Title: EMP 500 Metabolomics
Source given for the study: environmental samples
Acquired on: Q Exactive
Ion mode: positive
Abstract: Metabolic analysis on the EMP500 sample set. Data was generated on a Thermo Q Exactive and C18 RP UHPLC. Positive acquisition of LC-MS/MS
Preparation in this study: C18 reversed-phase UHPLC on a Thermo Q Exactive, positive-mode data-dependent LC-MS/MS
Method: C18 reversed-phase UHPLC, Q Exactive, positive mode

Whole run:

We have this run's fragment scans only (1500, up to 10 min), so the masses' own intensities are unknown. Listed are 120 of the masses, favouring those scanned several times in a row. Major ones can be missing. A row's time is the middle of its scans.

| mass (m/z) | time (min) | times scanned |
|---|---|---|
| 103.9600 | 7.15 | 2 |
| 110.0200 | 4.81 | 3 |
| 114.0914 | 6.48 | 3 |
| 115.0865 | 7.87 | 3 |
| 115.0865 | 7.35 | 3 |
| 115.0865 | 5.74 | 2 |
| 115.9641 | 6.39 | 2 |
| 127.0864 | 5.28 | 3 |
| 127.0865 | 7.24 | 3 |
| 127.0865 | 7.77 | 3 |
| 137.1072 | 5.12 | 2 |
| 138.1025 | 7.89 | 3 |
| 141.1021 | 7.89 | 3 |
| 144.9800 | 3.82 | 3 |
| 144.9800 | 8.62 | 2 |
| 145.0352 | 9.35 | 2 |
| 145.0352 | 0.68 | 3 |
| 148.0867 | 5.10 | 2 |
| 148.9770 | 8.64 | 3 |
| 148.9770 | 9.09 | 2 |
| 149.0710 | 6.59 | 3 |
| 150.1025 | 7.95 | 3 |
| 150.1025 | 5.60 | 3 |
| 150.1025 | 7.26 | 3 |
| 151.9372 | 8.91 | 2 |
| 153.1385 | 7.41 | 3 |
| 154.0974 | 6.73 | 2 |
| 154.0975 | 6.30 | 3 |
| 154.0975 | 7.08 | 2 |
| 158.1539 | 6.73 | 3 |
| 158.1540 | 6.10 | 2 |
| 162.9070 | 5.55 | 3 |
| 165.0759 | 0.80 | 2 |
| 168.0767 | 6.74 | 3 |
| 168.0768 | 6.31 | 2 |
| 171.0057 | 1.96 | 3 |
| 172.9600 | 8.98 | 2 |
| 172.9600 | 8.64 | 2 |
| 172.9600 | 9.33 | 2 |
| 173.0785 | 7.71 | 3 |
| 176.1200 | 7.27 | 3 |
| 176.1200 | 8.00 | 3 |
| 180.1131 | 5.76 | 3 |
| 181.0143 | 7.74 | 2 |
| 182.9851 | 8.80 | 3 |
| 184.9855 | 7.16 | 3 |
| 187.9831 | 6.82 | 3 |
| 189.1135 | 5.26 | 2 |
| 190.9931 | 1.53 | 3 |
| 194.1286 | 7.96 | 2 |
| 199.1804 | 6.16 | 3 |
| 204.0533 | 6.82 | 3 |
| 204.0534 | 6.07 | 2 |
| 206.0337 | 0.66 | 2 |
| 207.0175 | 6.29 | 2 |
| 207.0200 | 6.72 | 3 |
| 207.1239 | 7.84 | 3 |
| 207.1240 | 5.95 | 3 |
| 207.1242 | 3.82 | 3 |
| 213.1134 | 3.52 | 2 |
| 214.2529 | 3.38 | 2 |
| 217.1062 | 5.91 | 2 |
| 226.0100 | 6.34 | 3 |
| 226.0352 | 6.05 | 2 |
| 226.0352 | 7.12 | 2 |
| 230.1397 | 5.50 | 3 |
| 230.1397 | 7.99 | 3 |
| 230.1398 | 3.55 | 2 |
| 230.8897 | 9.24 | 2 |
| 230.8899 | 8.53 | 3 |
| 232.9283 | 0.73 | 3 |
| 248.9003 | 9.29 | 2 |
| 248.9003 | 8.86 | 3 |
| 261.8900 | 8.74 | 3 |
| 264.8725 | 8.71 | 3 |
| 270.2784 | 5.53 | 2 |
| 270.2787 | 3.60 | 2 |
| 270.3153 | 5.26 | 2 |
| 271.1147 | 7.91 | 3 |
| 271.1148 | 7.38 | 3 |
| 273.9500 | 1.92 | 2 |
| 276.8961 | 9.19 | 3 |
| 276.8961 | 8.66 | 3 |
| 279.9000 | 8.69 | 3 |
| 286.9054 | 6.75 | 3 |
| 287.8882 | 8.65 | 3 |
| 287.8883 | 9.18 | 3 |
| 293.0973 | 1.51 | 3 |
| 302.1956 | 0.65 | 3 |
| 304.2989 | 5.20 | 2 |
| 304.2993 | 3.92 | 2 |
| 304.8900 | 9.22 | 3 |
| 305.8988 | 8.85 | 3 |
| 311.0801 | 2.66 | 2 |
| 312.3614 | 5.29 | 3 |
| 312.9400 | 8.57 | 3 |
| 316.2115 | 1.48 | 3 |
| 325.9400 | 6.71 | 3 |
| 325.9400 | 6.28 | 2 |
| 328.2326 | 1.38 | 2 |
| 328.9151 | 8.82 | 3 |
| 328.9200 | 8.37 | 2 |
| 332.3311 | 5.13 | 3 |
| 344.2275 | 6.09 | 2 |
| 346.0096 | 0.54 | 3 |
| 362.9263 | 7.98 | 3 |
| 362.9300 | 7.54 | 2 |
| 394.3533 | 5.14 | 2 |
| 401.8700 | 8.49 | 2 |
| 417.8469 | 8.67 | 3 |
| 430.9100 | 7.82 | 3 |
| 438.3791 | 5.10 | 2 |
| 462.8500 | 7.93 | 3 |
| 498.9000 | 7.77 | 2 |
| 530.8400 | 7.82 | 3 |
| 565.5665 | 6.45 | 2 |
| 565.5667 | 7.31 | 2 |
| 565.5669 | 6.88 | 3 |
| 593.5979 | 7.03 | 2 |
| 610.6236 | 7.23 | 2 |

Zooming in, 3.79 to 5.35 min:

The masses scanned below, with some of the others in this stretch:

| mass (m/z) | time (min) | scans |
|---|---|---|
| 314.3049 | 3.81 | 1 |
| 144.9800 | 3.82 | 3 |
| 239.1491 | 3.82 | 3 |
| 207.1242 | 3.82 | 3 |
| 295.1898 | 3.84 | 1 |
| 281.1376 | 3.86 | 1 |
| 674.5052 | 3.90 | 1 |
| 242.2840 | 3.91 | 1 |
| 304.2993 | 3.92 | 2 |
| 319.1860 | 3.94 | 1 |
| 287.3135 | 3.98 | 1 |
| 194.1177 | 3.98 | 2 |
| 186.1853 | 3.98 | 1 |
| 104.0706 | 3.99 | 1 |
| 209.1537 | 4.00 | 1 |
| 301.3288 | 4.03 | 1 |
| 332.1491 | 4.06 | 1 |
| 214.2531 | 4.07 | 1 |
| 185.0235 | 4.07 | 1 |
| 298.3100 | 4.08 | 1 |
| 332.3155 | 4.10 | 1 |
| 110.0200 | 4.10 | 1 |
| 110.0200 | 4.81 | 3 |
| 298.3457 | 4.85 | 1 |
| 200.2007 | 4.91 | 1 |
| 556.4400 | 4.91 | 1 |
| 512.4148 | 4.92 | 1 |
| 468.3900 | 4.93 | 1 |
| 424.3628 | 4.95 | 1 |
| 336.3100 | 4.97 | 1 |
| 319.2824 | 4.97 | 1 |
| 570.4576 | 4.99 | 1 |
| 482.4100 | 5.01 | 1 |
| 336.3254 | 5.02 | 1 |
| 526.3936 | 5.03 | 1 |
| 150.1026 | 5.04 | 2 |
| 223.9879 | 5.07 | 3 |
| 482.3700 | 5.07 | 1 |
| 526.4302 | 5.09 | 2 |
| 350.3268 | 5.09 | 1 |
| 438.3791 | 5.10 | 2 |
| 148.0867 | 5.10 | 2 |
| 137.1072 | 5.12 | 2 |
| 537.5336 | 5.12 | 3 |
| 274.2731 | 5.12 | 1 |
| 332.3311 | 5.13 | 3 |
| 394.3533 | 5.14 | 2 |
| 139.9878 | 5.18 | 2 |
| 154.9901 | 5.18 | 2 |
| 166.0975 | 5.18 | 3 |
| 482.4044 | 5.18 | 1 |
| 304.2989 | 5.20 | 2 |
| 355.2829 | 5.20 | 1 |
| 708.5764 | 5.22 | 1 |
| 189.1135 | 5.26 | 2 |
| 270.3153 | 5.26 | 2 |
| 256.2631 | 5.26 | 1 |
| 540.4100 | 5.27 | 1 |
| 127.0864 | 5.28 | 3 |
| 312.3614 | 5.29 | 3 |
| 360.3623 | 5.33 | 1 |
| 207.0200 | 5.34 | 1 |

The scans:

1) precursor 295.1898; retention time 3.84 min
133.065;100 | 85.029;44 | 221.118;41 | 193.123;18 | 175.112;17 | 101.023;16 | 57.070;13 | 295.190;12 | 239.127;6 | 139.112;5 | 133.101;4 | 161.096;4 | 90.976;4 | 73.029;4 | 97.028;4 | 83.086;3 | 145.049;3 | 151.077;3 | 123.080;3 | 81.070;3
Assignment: Composition C17H27O4+; not identified further.
Annotated peaks:
  295.190 = C17H27O4+ (precursor)
  239.127 = C13H19O4+ (loss of C4H8)
  221.118 = C13H17O3+ (loss of C4H10O)
  193.123 = C12H17O2+ (loss of C5H10O2)
  175.112 = C12H15O+ (loss of C5H12O3)
  139.112 = C9H15O+ (loss of C8H12O3)
  133.101 = C10H13+ (loss of C7H14O4)
  133.065 = C9H9O+ (loss of C8H18O3)
  101.023 = C4H5O3+ (loss of C13H22O)
  85.029 = C4H5O2+
  57.070 = C4H9+

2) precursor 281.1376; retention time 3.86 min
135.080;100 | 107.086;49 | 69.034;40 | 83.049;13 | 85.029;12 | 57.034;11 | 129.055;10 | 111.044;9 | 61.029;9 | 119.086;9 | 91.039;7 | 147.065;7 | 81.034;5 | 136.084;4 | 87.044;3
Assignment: Composition C15H21O5+; not identified further.
Annotated peaks:
  147.065 = C6H11O4+ (loss of C9H10O)
  135.080 = C9H11O+ (loss of C6H10O4)
  129.055 = C6H9O3+ (loss of C9H12O2)
  119.086 = C9H11+ (loss of C6H10O5)
  111.044 = C6H7O2+ (loss of C9H14O3)
  107.086 = C8H11+ (loss of C7H10O5)
  91.039 = C3H7O3+ (loss of C12H14O2)
  85.029 = C4H5O2+ (loss of C11H16O3)
  83.049 = C5H7O+ (loss of C10H14O4)
  81.034 = C5H5O+
  69.034 = C4H5O+
  61.029 = C2H5O2+
  57.034 = C3H5O+
Chance of each structure for C15H22O6 [M+H-H2O]+:
  Cc1ccc(C2OC(CO)C(O)C(C(O)CO)O2)cc1C (0.27)
  Cc1ccc(C2OCC(O)C(C(O)C(O)CO)O2)cc1C (0.09)
  Cc1ccc(C2OCC(O)C(C(O)C(O)CO)O2)c(C)c1 (0.07)
  something else (0.57)

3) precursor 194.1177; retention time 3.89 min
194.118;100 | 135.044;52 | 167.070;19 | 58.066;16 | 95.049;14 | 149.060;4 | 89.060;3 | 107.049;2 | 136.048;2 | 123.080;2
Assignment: Composition C11H16NO2+; not identified further.
Annotated peaks:
  194.118 = C11H16NO2+ (precursor)
  149.060 = C9H9O2+ (loss of C2H7N)
  135.044 = C8H7O2+ (loss of C3H9N)
  107.049 = C7H7O+ (loss of C4H9NO)
  95.049 = C6H7O+ (loss of C5H9NO)
  58.066 = C3H8N+ (loss of C8H8O2)

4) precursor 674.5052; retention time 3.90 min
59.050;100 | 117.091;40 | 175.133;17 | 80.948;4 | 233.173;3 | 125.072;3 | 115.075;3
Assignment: [M+NH4]+ of C33H68O12: PPG (11), CC(O)COC(C)COC(C)COC(C)COC(C)COC(C)COC(C)COC(C)COC(C)COC(C)COC(C)CO.
Annotated peaks:
  175.133 = C9H19O3+
  117.091 = C6H13O2+
  59.050 = C3H7O+
Chance of each structure for C33H68O12 [M+NH4]+:
  PPG (11), CC(O)COC(C)COC(C)COC(C)COC(C)COC(C)COC(C)COC(C)COC(C)COC(C)COC(C)CO (0.94)
  something else (0.06)

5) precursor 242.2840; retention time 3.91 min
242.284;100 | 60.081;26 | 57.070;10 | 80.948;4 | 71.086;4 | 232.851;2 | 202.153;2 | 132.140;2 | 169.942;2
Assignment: Composition C16H36N+; not identified further.
Annotated peaks:
  242.284 = C16H36N+ (precursor)
  71.086 = C5H11+ (loss of C11H25N)
  60.081 = C3H10N+ (loss of C13H26)
  57.070 = C4H9+ (loss of C12H27N)
Chance of each structure for C16H36N [M]+:
  trimethyl(tridecyl)azanium, CCCCCCCCCCCCC[N+](C)(C)C (0.48)
  something else (0.52)

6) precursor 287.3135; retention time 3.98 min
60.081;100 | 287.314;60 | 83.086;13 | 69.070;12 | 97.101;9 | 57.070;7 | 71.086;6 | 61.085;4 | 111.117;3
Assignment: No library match. No formula scored well. Fragments with one fitting formula: 83.086 C6H11+, 71.086 C5H11+, 69.070 C5H9+, 60.081 C3H10N+, 57.070 C4H9+.

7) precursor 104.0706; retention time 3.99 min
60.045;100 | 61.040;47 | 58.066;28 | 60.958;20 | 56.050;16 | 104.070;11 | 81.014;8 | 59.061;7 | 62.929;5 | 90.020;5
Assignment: C4H10NO2+; most likely C4H9NO2 as [M+H]+. No structure assigned.
Annotated peaks:
  104.070 = C4H10NO2+ (precursor)
  60.045 = C2H6NO+ (loss of C2H4O)
  58.066 = C3H8N+ (loss of CH2O2)
  56.050 = C3H6N+ (loss of CH4O2)

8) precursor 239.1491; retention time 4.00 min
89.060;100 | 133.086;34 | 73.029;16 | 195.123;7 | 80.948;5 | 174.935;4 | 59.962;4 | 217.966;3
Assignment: [M+H]+ of C10H22O6: pentaethylene glycol, OCCOCCOCCOCCOCCO.
Annotated peaks:
  195.123 = C8H19O5+ (loss of C2H4O)
  133.086 = C6H13O3+ from *CCOCCOCCO
  89.060 = C4H9O2+ from *CCOCCO
  73.029 = C3H5O2+
Chance of each structure for C10H22O6 [M+H]+:
  pentaethylene glycol, OCCOCCOCCOCCOCCO (0.91)
  something else (0.09)

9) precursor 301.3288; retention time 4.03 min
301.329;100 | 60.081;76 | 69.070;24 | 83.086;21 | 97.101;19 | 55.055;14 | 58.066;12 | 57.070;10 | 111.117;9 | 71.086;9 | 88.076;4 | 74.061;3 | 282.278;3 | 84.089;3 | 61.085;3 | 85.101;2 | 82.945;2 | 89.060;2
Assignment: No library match. No formula scored well. Fragments with one fitting formula: 97.101 C7H13+, 88.076 C4H10NO+, 83.086 C6H11+, 71.086 C5H11+, 69.070 C5H9+, 60.081 C3H10N+, 58.066 C3H8N+, 57.070 C4H9+, 55.055 C4H7+.

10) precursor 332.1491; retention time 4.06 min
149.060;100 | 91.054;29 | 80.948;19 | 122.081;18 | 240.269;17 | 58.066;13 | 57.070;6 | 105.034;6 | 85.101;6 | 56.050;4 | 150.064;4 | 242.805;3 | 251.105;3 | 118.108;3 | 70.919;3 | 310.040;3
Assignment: C18H22NO5+; most likely C18H18O5 as [M+NH4]+. No structure assigned.
Annotated peaks:
  149.060 = C9H9O2+ (loss of C9H13NO3)
  105.034 = C7H5O+
  91.054 = C7H7+
  85.101 = C6H13+
  57.070 = C4H9+
Chance of each structure for C18H18O5 [M+NH4]+:
  Diethylene glycol dibenzoate, O=C(OCCOCCOC(=O)c1ccccc1)c1ccccc1 (0.31)
  2-phenyl-2-[(2-phenyl-1,3-dioxolan-2-yl)oxy]-1,3-dioxolane, c1ccc(C2(OC3(c4ccccc4)OCCO3)OCCO2)cc1 (0.04)
  something else (0.65)

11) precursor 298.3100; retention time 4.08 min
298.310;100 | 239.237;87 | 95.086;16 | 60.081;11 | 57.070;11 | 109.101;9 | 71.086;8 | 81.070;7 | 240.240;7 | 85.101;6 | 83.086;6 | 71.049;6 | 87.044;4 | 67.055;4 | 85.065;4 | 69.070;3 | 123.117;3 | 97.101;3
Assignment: C19H40NO+; most likely C19H40NO as [M]+. No structure assigned.
Annotated peaks:
  298.310 = C19H40NO+ (precursor)
  239.237 = C16H31O+ (loss of C3H9N)
  109.101 = C8H13+
  95.086 = C7H11+
  85.101 = C6H13+
  85.065 = C5H9O+
  83.086 = C6H11+
  81.070 = C6H9+
  71.086 = C5H11+
  71.049 = C4H7O+
  67.055 = C5H7+
  60.081 = C3H10N+
  57.070 = C4H9+
Chance of each structure for C19H40NO [M]+:
  CCCCCCCCCCCCC(=O)CCC[N+](C)(C)C (in silico) (0.15)
  trimethyl(5-oxohexadecyl)azanium, CCCCCCCCCCCC(=O)CCCC[N+](C)(C)C (0.05)
  something else (0.80)

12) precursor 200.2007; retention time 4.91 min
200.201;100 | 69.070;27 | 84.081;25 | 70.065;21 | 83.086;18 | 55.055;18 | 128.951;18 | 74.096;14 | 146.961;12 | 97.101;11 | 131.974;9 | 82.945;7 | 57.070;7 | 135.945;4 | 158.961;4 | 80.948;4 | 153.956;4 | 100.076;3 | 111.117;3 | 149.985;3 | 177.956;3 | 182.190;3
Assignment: C12H26NO+; most likely C12H25NO as [M+H]+. No structure assigned.
Annotated peaks:
  200.201 = C12H26NO+ (precursor)
  182.190 = C12H24N+ (loss of H2O)
  111.117 = C8H15+ (loss of C4H11NO)
  100.076 = C5H10NO+ (loss of C7H16)
  97.101 = C7H13+ (loss of C5H13NO)
  84.081 = C5H10N+ (loss of C7H16O)
  83.086 = C6H11+ (loss of C6H15NO)
  74.096 = C4H12N+ (loss of C8H14O)
  70.065 = C4H8N+ (loss of C8H18O)
  69.070 = C5H9+ (loss of C7H17NO)
  57.070 = C4H9+ (loss of C8H17NO)
  55.055 = C4H7+ (loss of C8H19NO)

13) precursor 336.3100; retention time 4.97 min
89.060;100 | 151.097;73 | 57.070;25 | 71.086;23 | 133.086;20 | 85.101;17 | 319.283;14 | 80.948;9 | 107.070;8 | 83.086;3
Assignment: Likely Triethylene Glycol Monododecyl Ether, CCCCCCCCCCCCOCCOCCOCCO or a close isomer (C18H38O4, [M+NH4]+).
Annotated peaks:
  319.283 = C18H39O4+ (loss of NH3)
  151.097 = C6H15O4+ (loss of C12H27N)
  107.070 = C4H11O3+
  85.101 = C6H13+
  71.086 = C5H11+
  57.070 = C4H9+

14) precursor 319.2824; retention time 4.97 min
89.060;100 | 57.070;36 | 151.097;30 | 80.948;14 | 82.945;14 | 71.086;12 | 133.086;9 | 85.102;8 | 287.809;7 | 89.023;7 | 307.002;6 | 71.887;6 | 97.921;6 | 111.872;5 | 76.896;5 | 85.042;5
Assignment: Elutes with scan 13, and together they fit one molecule, C18H38O4, as [M+NH4]+ there and [M+H]+ here. Level 3: C18H38O4 | [M+H]+ | Triethylene Glycol Monododecyl Ether or isomer | O(CCO)CCOCCOCCCCCCCCCCCC Branching and double-bond position are not determined by this spectrum.
Annotated peaks:
  151.097 = C6H15O4+ (loss of C12H24)
  85.102 = C6H13+
  71.086 = C5H11+
  57.070 = C4H9+

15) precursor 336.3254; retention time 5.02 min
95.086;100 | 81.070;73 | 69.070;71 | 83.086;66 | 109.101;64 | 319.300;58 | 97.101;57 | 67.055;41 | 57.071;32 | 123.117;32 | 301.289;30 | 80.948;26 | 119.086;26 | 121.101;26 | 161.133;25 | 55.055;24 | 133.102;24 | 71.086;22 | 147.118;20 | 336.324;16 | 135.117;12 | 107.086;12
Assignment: Composition C22H42NO+; not identified further.
Annotated peaks:
  336.324 = C22H42NO+ (precursor)
  319.300 = C22H39O+ (loss of NH3)
  301.289 = C22H37+ (loss of H2O + NH3)
  161.133 = C12H17+
  147.118 = C11H15+
  135.117 = C10H15+
  133.102 = C10H13+
  123.117 = C9H15+
  121.101 = C9H13+
  119.086 = C9H11+
  109.101 = C8H13+
  107.086 = C8H11+
  97.101 = C7H13+
  95.086 = C7H11+
  83.086 = C6H11+
  81.070 = C6H9+
  71.086 = C5H11+
  69.070 = C5H9+
  67.055 = C5H7+
  57.071 = C4H9+
  55.055 = C4H7+

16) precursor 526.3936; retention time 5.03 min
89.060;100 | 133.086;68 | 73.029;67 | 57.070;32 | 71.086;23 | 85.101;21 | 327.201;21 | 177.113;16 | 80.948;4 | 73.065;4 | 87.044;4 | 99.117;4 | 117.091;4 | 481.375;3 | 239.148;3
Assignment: C26H56NO9+; most likely C26H52O9 as [M+NH4]+. No structure assigned.
Annotated peaks:
  327.201 = C14H31O8+ (loss of C12H25NO)
  177.113 = C8H17O4+
  133.086 = C6H13O3+
  89.060 = C4H9O2+
  85.101 = C6H13+
  73.065 = C4H9O+
  73.029 = C3H5O2+
  71.086 = C5H11+
  57.070 = C4H9+
Chance of each structure for C26H52O9 [M+NH4]+:
  CCCCCCCCCCCOCCOCCOCCOCCOCCOCCOCCOC=O (in silico) (0.09)
  CCCCCCCCCCCC(=O)OCCOCCOCCOCCOCCOCCOCCO (0.06)
  something else (0.85)

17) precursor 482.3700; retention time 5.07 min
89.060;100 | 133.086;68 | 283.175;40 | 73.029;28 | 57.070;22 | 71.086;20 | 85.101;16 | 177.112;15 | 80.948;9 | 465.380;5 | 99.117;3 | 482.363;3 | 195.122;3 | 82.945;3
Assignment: C24H52NO8+; most likely C24H48O8 as [M+NH4]+. No structure assigned.
Annotated peaks:
  482.363 = C24H52NO8+ (precursor)
  283.175 = C12H27O7+ (loss of C12H25NO)
  177.112 = C8H17O4+
  133.086 = C6H13O3+
  89.060 = C4H9O2+
  85.101 = C6H13+
  73.029 = C3H5O2+
  71.086 = C5H11+
  57.070 = C4H9+
Chance of each structure for C24H48O8 [M+NH4]+:
  CCCCCCCCCCCOCCOCCOCCOCCOCCOCCOC=O (in silico) (0.06)
  CCCCCCCCCCCC(=O)OCCOCCOCCOCCOCCOCCO (0.04)
  something else (0.90)

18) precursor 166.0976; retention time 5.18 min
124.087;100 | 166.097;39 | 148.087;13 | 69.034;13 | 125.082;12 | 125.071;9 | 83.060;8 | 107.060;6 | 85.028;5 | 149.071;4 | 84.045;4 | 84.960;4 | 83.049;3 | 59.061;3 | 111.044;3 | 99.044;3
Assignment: C8H12N3O+; most likely C8H11N3O as [M+H]+. No structure assigned.
Annotated peaks:
  166.097 = C8H12N3O+ (precursor)
  149.071 = C8H9N2O+ (loss of NH3)
  148.087 = C8H10N3+ (loss of H2O)
  125.071 = C6H9N2O+ (loss of C2H3N)
  124.087 = C6H10N3+ (loss of C2H2O)
  107.060 = C6H7N2+ (loss of C2H5NO)
  84.045 = C4H6NO+ (loss of C4H6N2)
  83.060 = C4H7N2+ (loss of C4H5NO)
  69.034 = C4H5O+ (loss of C4H7N3)
Chance of each structure for C8H11N3O [M+H]+:
  N-(2,5-dimethylpyrimidin-4-yl)acetamide, CC(=O)Nc1nc(C)ncc1C (in silico) (0.09)
  CC(=O)Nc1cnc(C)nc1C (in silico) (0.04)
  CC(=O)Nc1nc(C)cnc1C (in silico) (0.04)
  something else (0.83)

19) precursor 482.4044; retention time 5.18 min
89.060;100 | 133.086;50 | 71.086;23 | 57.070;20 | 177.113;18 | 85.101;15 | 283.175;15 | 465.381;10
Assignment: C25H56NO7+; most likely C25H52O7 as [M+NH4]+. No structure assigned. Likely class: Organooxygen compounds.
Annotated peaks:
  465.381 = C25H53O7+ (loss of NH3)
  283.175 = C12H27O7+ (loss of C13H29N)
  85.101 = C6H13+
  71.086 = C5H11+
  57.070 = C4H9+

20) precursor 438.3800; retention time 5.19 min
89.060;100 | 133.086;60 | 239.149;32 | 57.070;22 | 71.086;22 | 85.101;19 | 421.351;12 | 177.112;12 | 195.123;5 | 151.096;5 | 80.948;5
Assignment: C23H52NO6+; most likely C23H48O6 as [M+NH4]+. No structure assigned. Likely class: Organooxygen compounds.
Annotated peaks:
  421.351 = C23H49O6+ (loss of NH3)
  239.149 = C10H23O6+ (loss of C13H29N)
  195.123 = C8H19O5+
  151.096 = C6H15O4+
  85.101 = C6H13+
  71.086 = C5H11+
  57.070 = C4H9+

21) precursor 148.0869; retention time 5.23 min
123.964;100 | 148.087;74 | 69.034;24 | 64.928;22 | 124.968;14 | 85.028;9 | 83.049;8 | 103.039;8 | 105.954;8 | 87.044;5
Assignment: Tentative composition C8H10N3+. This scan alone may not settle the call. Some main peaks are unassigned, so the spectrum may be mixed.

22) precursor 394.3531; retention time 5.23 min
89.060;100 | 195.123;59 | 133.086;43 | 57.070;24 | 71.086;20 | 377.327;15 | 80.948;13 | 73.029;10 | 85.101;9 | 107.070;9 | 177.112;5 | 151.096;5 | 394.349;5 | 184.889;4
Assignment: C21H48NO5+; most likely C21H44O5 as [M+NH4]+. No structure assigned. Likely class: Organooxygen compounds.
Annotated peaks:
  394.349 = C21H48NO5+ (precursor)
  377.327 = C21H45O5+ (loss of NH3)
  195.123 = C8H19O5+ (loss of C13H29N)
  151.096 = C6H15O4+
  107.070 = C4H11O3+
  85.101 = C6H13+
  73.029 = C3H5O2+
  71.086 = C5H11+
  57.070 = C4H9+

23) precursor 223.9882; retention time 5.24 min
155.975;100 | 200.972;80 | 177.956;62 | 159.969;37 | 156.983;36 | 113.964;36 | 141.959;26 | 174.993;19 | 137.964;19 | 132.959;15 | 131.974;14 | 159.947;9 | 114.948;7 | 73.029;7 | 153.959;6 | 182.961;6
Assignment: Reads as inorganic or metal-containing ion.

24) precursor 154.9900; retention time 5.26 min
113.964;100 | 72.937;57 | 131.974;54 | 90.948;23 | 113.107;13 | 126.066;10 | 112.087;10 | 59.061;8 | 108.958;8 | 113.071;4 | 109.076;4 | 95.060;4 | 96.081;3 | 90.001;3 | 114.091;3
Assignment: Reads as inorganic or metal-containing ion.

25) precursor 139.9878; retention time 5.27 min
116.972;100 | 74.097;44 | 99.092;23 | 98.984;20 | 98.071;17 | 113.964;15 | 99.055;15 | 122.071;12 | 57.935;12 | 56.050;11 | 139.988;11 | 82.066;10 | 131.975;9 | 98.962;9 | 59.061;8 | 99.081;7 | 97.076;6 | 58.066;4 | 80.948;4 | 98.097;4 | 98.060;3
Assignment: Reads as inorganic or metal-containing ion. This scan alone may not settle the call.

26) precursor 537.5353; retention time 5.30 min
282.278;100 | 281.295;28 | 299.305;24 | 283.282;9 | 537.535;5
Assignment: Tentatively N-[2-(hexadecanoylamino)ethyl]hexadecanamide, CCCCCCCCCCCCCCCC(=O)NCCNC(=O)CCCCCCCCCCCCCCC or a related isomer (C34H68N2O2, [M+H]+).
Annotated peaks:
  537.535 = C34H69N2O2+ (precursor)
  299.305 = C18H39N2O+
  282.278 = C18H36NO+
  281.295 = C18H37N2+

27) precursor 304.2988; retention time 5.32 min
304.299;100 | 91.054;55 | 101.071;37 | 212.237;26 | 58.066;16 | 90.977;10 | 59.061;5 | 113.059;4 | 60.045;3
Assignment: Likely Benzododecinium, CCCCCCCCCCCC[N+](C)(C)Cc1ccccc1 or a close isomer (C21H38N, [M]+).
Annotated peaks:
  304.299 = C21H38N+ (precursor)
  212.237 = C14H30N+ (loss of C7H8)
  91.054 = C7H7+
  58.066 = C3H8N+

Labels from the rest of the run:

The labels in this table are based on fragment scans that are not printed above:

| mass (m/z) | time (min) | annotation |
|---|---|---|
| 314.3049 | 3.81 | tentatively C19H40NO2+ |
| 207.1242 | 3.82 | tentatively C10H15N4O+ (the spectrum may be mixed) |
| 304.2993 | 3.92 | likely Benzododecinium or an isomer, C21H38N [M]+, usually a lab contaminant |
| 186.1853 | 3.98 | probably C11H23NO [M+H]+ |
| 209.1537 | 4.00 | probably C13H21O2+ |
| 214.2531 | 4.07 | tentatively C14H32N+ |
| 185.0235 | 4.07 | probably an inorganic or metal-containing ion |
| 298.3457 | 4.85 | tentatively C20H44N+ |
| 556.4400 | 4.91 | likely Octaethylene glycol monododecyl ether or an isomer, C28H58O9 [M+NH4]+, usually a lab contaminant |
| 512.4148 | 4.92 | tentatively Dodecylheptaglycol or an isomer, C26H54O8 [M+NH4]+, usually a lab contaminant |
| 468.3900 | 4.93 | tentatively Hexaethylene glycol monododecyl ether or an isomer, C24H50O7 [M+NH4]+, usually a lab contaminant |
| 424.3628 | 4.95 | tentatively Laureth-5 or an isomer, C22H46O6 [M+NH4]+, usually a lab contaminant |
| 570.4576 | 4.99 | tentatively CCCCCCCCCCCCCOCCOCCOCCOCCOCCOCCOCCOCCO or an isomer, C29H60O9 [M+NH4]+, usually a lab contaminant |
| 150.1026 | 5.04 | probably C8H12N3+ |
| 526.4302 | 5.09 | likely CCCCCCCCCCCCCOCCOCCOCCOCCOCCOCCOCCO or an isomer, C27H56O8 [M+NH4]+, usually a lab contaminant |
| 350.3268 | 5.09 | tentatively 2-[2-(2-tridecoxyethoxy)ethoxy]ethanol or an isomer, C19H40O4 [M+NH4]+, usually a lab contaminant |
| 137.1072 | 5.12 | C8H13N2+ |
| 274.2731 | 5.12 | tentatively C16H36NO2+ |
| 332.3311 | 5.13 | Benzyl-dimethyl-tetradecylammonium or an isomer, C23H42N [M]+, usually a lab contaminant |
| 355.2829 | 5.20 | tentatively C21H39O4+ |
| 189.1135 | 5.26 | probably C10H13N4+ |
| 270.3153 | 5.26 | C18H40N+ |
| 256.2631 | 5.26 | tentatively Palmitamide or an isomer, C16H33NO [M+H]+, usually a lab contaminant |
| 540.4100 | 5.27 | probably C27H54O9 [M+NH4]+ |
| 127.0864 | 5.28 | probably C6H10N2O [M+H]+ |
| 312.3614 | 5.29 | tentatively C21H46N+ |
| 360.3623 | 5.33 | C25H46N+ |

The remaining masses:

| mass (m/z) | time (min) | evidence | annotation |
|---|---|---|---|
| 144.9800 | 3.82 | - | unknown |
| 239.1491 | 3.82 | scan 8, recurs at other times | pentaethylene glycol, C10H22O6 [M+H]+, usually a lab contaminant (perhaps background, or a peak's tail) |
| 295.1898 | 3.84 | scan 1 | C17H27O4+ |
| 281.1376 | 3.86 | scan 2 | C15H21O5+ |
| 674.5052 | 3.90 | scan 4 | PPG (11), C33H68O12 [M+NH4]+, usually a lab contaminant |
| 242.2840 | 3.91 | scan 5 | C16H36N+ |
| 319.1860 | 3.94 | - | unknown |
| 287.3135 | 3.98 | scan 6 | unknown |
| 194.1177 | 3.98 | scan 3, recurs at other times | C11H16NO2+ (perhaps background, or a peak's tail) |
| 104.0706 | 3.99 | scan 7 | probably C4H9NO2 [M+H]+ |
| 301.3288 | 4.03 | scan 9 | unknown |
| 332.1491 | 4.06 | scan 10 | probably C18H18O5 [M+NH4]+ |
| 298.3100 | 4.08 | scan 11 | probably C19H40NO [M]+ |
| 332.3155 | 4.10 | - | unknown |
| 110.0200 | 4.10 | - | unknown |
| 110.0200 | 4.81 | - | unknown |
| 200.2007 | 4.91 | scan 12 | probably C12H25NO [M+H]+ |
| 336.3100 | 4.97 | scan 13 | likely Triethylene Glycol Monododecyl Ether or an isomer, C18H38O4 [M+NH4]+, usually a lab contaminant |
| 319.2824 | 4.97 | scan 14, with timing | probably [M+H]+ of the molecule that gives 336.3100 (likely Triethylene Glycol Monododecyl Ether or an isomer), usually a lab contaminant |
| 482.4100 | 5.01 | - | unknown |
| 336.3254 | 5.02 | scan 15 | C22H42NO+ |
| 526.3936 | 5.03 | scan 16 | probably C26H52O9 [M+NH4]+ |
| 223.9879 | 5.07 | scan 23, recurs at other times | probably an inorganic or metal-containing ion (perhaps background, or a peak's tail) |
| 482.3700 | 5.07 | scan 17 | probably C24H48O8 [M+NH4]+ |
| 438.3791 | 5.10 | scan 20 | probably C23H48O6 [M+NH4]+, in a PEG-type series, so probably a contaminant |
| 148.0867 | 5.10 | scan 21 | tentatively C8H10N3+ (the spectrum may be mixed) |
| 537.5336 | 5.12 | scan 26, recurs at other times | tentatively N-[2-(hexadecanoylamino)ethyl]hexadecanamide or an isomer, C34H68N2O2 [M+H]+, usually a lab contaminant (perhaps background, or a peak's tail) |
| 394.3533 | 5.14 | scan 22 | probably C21H44O5 [M+NH4]+, in a PEG-type series, so probably a contaminant |
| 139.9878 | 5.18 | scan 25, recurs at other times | probably an inorganic or metal-containing ion (perhaps background, or a peak's tail) |
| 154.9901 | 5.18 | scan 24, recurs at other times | probably an inorganic or metal-containing ion (perhaps background, or a peak's tail) |
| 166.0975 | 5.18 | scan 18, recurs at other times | probably C8H11N3O [M+H]+ (perhaps background, or a peak's tail) |
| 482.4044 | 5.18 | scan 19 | probably C25H52O7 [M+NH4]+, in a PEG-type series, so probably a contaminant |
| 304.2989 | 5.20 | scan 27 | likely Benzododecinium or an isomer, C21H38N [M]+, usually a lab contaminant |
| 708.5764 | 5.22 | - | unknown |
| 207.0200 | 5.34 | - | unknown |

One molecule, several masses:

- At 4.97 min, 2 masses probably come from one molecule, likely Triethylene Glycol Monododecyl Ether or an isomer (C18H38O4), usually a lab contaminant: 336.3100 [M+NH4]+ and 319.2824 [M+H]+.